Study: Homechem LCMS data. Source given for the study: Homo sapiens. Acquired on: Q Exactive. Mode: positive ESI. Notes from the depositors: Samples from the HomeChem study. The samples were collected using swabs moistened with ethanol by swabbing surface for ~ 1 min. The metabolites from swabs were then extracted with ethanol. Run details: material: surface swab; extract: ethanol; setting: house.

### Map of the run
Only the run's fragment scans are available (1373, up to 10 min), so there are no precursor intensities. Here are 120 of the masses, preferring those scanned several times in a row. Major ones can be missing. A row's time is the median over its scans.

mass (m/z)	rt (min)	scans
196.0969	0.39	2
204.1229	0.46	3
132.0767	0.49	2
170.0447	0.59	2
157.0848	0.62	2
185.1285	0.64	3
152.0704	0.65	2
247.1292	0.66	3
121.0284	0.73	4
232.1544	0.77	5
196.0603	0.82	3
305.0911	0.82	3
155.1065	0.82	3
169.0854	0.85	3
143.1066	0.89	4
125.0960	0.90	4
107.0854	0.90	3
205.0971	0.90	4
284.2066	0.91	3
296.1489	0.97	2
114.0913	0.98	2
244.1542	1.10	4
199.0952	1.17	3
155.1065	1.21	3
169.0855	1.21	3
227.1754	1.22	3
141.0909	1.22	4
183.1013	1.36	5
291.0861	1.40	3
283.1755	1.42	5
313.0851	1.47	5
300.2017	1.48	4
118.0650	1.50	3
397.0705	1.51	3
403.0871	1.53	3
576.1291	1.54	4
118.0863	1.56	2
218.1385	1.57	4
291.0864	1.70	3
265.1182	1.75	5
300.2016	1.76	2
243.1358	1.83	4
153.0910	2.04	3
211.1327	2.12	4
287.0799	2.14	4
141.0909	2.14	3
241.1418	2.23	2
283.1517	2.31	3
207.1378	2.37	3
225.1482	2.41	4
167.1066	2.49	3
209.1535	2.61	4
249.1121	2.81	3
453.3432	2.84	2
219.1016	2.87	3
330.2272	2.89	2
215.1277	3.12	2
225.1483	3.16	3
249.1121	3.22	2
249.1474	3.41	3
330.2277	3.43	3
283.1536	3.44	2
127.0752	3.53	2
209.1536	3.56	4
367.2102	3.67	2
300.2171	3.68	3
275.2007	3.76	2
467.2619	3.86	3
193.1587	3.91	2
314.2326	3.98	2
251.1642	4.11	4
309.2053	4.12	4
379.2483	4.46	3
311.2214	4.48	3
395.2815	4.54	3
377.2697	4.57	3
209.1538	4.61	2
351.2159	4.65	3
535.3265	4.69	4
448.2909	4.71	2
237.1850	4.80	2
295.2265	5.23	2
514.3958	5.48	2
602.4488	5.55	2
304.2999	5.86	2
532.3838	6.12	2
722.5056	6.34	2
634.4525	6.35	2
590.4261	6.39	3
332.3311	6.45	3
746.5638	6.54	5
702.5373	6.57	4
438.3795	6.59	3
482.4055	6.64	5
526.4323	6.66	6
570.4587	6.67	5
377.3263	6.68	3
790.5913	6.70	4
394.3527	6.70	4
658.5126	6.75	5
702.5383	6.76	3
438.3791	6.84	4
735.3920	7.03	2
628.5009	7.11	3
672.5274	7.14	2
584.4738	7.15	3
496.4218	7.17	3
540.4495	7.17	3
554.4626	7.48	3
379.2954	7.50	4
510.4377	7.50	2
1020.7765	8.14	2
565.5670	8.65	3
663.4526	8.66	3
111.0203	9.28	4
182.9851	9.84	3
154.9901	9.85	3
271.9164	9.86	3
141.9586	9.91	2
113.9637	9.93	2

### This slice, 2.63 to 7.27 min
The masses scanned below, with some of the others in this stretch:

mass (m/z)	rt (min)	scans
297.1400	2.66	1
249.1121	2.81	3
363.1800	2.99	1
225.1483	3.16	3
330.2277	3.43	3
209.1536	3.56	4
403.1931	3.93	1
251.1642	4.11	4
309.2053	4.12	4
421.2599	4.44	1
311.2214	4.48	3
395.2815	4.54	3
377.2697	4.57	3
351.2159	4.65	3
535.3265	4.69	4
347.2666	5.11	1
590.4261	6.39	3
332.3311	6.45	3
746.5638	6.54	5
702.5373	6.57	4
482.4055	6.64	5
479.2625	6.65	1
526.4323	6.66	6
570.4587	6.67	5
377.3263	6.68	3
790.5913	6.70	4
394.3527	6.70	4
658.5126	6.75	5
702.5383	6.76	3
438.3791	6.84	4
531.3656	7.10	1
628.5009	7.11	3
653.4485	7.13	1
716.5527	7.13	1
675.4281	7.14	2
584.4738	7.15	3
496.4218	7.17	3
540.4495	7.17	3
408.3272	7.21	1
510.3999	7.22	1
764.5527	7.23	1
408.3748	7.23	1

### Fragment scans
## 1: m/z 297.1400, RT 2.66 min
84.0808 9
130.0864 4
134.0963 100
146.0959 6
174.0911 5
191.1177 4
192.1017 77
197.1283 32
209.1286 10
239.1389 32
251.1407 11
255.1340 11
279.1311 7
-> Low-mass fragments fit 146.0959 C10H12N+, 134.0963 C9H12N+, 84.0808 C5H10N+.

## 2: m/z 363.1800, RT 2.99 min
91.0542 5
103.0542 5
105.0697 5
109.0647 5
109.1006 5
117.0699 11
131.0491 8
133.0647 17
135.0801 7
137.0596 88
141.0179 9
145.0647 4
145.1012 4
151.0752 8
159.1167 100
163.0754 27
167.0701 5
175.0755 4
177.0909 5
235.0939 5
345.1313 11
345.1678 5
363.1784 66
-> [M+H]+ of C20H26O6; best candidate, uncertain: Secoisolariciresinol, COc1cc(CC(CO)C(CO)Cc2ccc(O)c(OC)c2)ccc1O. Estimated probability 0.58.
Candidates for C20H26O6 [M+H]+, with the chance of each: Secoisolariciresinol, COc1cc(CC(CO)C(CO)Cc2ccc(O)c(OC)c2)ccc1O (0.58); Tetrahydrodehydrodiconiferyl alcohol, COc1cc(CC(CO)c2cc(CCCO)cc(OC)c2O)ccc1O (0.03); other (0.39)
Annotated peaks: 363.1784 precursor; 177.0909 C11H13O2+ loss of C9H14O4; 175.0755 C11H11O2+ loss of C9H16O4; 167.0701 C9H11O3+ loss of C11H16O3; 163.0754 C10H11O2+; 159.1167 C12H15+; 151.0752 C9H11O2+; 145.1012 C11H13+; 145.0647 C10H9O+; 141.0179 C6H5O4+; 137.0596 C8H9O2+; 135.0801 C9H11O+; 133.0647 C9H9O+; 131.0491 C9H7O+; 117.0699 C9H9+; 109.1006 C8H13+; 109.0647 C7H9O+; 105.0697 C8H9+; 103.0542 C8H7+; 91.0542 C7H7+

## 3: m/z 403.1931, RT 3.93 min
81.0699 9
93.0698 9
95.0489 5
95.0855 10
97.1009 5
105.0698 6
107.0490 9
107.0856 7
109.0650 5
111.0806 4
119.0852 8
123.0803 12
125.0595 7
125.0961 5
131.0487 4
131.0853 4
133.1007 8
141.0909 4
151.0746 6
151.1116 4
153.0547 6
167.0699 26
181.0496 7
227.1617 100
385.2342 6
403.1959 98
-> Precursor loses C6H8O6 to 227.1617. Low-mass fragments fit 153.0547 C8H9O3+, 133.1007 C10H13+, 125.0595 C7H9O2+, 123.0803 C8H11O+, 119.0852 C9H11+, 109.0650 C7H9O+, 107.0856 C8H11+, 107.0490 C7H7O+, 105.0698 C8H9+, 97.1009 C7H13+, 95.0855 C7H11+, 93.0698 C7H9+, 81.0699 C6H9+.

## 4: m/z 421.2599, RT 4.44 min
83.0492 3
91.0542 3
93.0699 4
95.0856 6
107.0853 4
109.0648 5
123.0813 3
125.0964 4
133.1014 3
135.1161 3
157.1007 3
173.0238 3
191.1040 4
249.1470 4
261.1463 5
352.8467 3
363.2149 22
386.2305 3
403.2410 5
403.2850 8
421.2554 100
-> Low-mass fragments fit 157.1007 C12H13+, 135.1161 C10H15+, 133.1014 C10H13+, 125.0964 C8H13O+, 109.0648 C7H9O+, 107.0853 C8H11+, 95.0856 C7H11+, 93.0699 C7H9+, 91.0542 C7H7+, 83.0492 C5H7O+.

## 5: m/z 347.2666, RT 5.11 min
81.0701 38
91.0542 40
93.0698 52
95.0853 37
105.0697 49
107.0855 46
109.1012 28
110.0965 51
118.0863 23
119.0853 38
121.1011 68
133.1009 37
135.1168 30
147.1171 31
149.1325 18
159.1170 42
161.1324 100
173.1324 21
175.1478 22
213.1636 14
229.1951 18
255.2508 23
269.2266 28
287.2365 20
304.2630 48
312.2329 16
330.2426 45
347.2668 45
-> Tentative formulas, best first: C19H36N2NaO2+ 0.13. Low-mass fragments fit 149.1325 C11H17+, 147.1171 C11H15+, 135.1168 C10H15+, 133.1009 C10H13+, 121.1011 C9H13+, 119.0853 C9H11+, 118.0863 C5H12NO2+, 110.0965 C7H12N+, 109.1012 C8H13+, 107.0855 C8H11+, 105.0697 C8H9+, 95.0853 C7H11+, 93.0698 C7H9+, 91.0542 C7H7+, 81.0701 C6H9+. Often a marker: 91.0542 (benzyl or tropylium); isomers are possible.

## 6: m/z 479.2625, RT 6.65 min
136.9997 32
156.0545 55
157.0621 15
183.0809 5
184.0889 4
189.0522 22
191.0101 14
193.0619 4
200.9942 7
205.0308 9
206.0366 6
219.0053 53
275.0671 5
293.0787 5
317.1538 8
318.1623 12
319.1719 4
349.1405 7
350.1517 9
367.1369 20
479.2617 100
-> Ion C25H44NaO3S2+, likely [M+Na]+ of C25H44O3S2; structure open. This ion alone may not settle the call. Estimated probability 0.71.
Annotated peaks: 479.2617 precursor; 367.1369 C17H28NaO3S2+ loss of C8H16; 318.1623 C17H27NaO2S+•; 317.1538 C17H26NaO2S+ loss of C8H18OS; 189.0522 C9H10NaO3+; 157.0621 C9H10NaO+

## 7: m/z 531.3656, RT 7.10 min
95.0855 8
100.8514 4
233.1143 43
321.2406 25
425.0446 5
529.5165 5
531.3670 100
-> The ion is C30H52NaO6+. A better scan would help confirm this. Estimated probability 0.93.
Annotated peaks: 531.3670 precursor; 321.2406 C18H34NaO3+; 233.1143 C12H18NaO3+; 95.0855 C7H11+

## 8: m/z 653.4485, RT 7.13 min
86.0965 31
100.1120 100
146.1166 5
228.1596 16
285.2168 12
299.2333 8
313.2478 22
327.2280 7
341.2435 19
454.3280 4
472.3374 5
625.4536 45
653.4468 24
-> [M+H]+ of C34H60N4O8; a weak lead is Sporidesmolide II, CCC(C)C1N=C(O)C(C(C)C)OC(=O)C(CC(C)C)N(C)C(=O)C(C(C)C)N=C(O)C(C(C)C)OC(=O)C(CC(C)C)N=C1O or something close to it. Estimated probability 0.61. Class: Peptidomimetics.
Annotated peaks: 653.4468 precursor; 625.4536 C33H61N4O7+ loss of CO; 472.3374 C24H46N3O6+ loss of C10H15NO2; 454.3280 C24H44N3O5+ loss of C10H17NO3; 341.2435 C18H33N2O4+; 327.2280 C17H31N2O4+; 313.2478 C17H33N2O3+; 299.2333 C16H31N2O3+; 285.2168 C15H29N2O3+; 228.1596 C12H22NO3+; 146.1166 C7H16NO2+; 100.1120 C6H14N+; 86.0965 C5H12N+

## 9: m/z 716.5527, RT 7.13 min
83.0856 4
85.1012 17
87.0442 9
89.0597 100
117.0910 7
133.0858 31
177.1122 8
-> [M+NH4]+ of C36H74O12; a weak lead is CCCCCCCCCCCCCCOCCOCCOCCOCCOCCOCCOCCOCCOCCOCCOCCO or something close to it. Estimated probability 0.69. Class: Organooxygen compounds.
Annotated peaks: 177.1122 C8H17O4+; 133.0858 C6H13O3+; 117.0910 C6H13O2+; 89.0597 C4H9O2+; 87.0442 C4H7O2+; 85.1012 C6H13+; 83.0856 C6H11+

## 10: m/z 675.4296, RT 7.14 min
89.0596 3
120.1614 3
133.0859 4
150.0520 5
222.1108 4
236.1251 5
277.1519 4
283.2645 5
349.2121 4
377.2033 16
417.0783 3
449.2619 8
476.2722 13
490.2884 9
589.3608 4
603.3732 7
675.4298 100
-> Appears at about the same time as scan 8, and together they fit one molecule, C34H60N4O8, as [M+H]+ there and [M+Na]+ here. So this ion is probably C34H60N4NaO8+.
Annotated peaks: 675.4298 precursor; 490.2884 C24H41N3NaO6+ loss of C10H19NO2; 476.2722 C23H39N3NaO6+ loss of C11H21NO2; 349.2121 C19H29N2O4+; 277.1519 C13H22N2NaO3+; 236.1251 C11H19NNaO3+; 150.0520 C6H9NNaO2+

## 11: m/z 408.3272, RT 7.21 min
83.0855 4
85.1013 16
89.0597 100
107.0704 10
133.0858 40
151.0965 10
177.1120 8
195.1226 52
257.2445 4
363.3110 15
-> Low-mass fragments fit 151.0965 C6H15O4+, 133.0858 C6H13O3+, 107.0704 C4H11O3+, 89.0597 C4H9O2+, 85.1013 C6H13+. Often a marker: 133.0858 (polyethylene glycol unit), 89.0597 (polyethylene glycol unit); isomers are possible.

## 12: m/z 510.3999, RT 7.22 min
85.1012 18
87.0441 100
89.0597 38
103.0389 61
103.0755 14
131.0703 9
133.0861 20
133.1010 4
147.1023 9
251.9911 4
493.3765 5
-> [M+NH4]+ of C26H52O8; a weak lead is CCCCCCCCCCCCOCCOCCOCCOCCOCCOCCOC(C)=O or something close to it. Estimated probability 0.54.
Annotated peaks: 147.1023 C7H15O3+; 133.1010 C10H13+; 133.0861 C6H13O3+; 131.0703 C6H11O3+; 103.0755 C5H11O2+; 103.0389 C4H7O3+; 89.0597 C4H9O2+; 87.0441 C4H7O2+; 85.1012 C6H13+

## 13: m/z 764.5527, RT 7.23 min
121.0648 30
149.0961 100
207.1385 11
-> Low-mass fragments fit 149.0961 C10H13O+, 121.0648 C8H9O+.

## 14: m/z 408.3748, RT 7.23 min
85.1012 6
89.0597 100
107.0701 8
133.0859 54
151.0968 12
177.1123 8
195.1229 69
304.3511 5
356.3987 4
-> Low-mass fragments fit 133.0859 C6H13O3+, 107.0701 C4H11O3+, 89.0597 C4H9O2+, 85.1012 C6H13+. Often a marker: 133.0859 (polyethylene glycol unit), 89.0597 (polyethylene glycol unit); isomers are possible.

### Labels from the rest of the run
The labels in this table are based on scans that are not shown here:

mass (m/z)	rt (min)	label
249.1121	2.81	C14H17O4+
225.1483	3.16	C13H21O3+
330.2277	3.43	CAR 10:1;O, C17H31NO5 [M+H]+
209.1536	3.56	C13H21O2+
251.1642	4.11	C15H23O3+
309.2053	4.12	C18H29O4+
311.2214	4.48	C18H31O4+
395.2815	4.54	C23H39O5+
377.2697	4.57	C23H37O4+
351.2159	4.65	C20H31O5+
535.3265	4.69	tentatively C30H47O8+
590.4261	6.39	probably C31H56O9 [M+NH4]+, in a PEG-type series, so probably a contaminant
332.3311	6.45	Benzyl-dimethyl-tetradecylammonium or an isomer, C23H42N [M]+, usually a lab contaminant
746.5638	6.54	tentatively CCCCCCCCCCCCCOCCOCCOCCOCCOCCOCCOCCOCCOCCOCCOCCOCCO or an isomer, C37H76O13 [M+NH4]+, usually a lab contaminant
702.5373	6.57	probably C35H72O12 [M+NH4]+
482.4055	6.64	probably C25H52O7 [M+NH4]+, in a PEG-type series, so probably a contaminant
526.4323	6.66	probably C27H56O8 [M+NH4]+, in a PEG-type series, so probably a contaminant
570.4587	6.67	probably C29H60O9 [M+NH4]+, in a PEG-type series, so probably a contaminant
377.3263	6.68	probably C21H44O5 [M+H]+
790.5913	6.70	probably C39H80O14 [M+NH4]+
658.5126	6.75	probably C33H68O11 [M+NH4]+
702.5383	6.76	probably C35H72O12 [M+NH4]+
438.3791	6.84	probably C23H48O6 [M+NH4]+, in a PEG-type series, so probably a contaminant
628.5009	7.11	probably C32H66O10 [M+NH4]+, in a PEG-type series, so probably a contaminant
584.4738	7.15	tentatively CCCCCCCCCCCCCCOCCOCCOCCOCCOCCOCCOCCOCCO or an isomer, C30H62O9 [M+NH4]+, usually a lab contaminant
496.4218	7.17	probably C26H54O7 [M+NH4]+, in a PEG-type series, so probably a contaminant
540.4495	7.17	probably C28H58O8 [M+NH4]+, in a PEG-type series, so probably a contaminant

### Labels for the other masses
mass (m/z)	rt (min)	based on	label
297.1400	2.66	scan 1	unassigned
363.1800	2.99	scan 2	tentatively Secoisolariciresinol, C20H26O6 [M+H]+
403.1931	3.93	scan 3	unassigned
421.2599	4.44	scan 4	unassigned
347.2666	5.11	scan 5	unassigned
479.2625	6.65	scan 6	probably C25H44O3S2 [M+Na]+
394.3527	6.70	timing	probably [M+NH4]+ of the molecule that gives 377.3263 (C21H44O5)
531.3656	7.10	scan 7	probably C30H52NaO6+
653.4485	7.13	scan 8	tentatively Sporidesmolide II or an isomer, C34H60N4O8 [M+H]+
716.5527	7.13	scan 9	tentatively CCCCCCCCCCCCCCOCCOCCOCCOCCOCCOCCOCCOCCOCCOCCOCCO or an isomer, C36H74O12 [M+NH4]+, usually a lab contaminant
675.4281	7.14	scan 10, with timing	probably [M+Na]+ of the molecule that gives 653.4485 (tentatively Sporidesmolide II or an isomer)
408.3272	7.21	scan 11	unassigned
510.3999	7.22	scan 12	tentatively CCCCCCCCCCCCOCCOCCOCCOCCOCCOCCOC(C)=O or an isomer, C26H52O8 [M+NH4]+, usually a lab contaminant
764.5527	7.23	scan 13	unassigned
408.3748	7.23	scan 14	unassigned

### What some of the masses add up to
- At 6.68 min, 2 masses probably come from one molecule, C21H44O5: 377.3263 [M+H]+ and 394.3527 [M+NH4]+.
- At 7.13 min, 2 masses probably come from one molecule, tentatively Sporidesmolide II or an isomer (C34H60N4O8): 653.4485 [M+H]+ and 675.4281 [M+Na]+.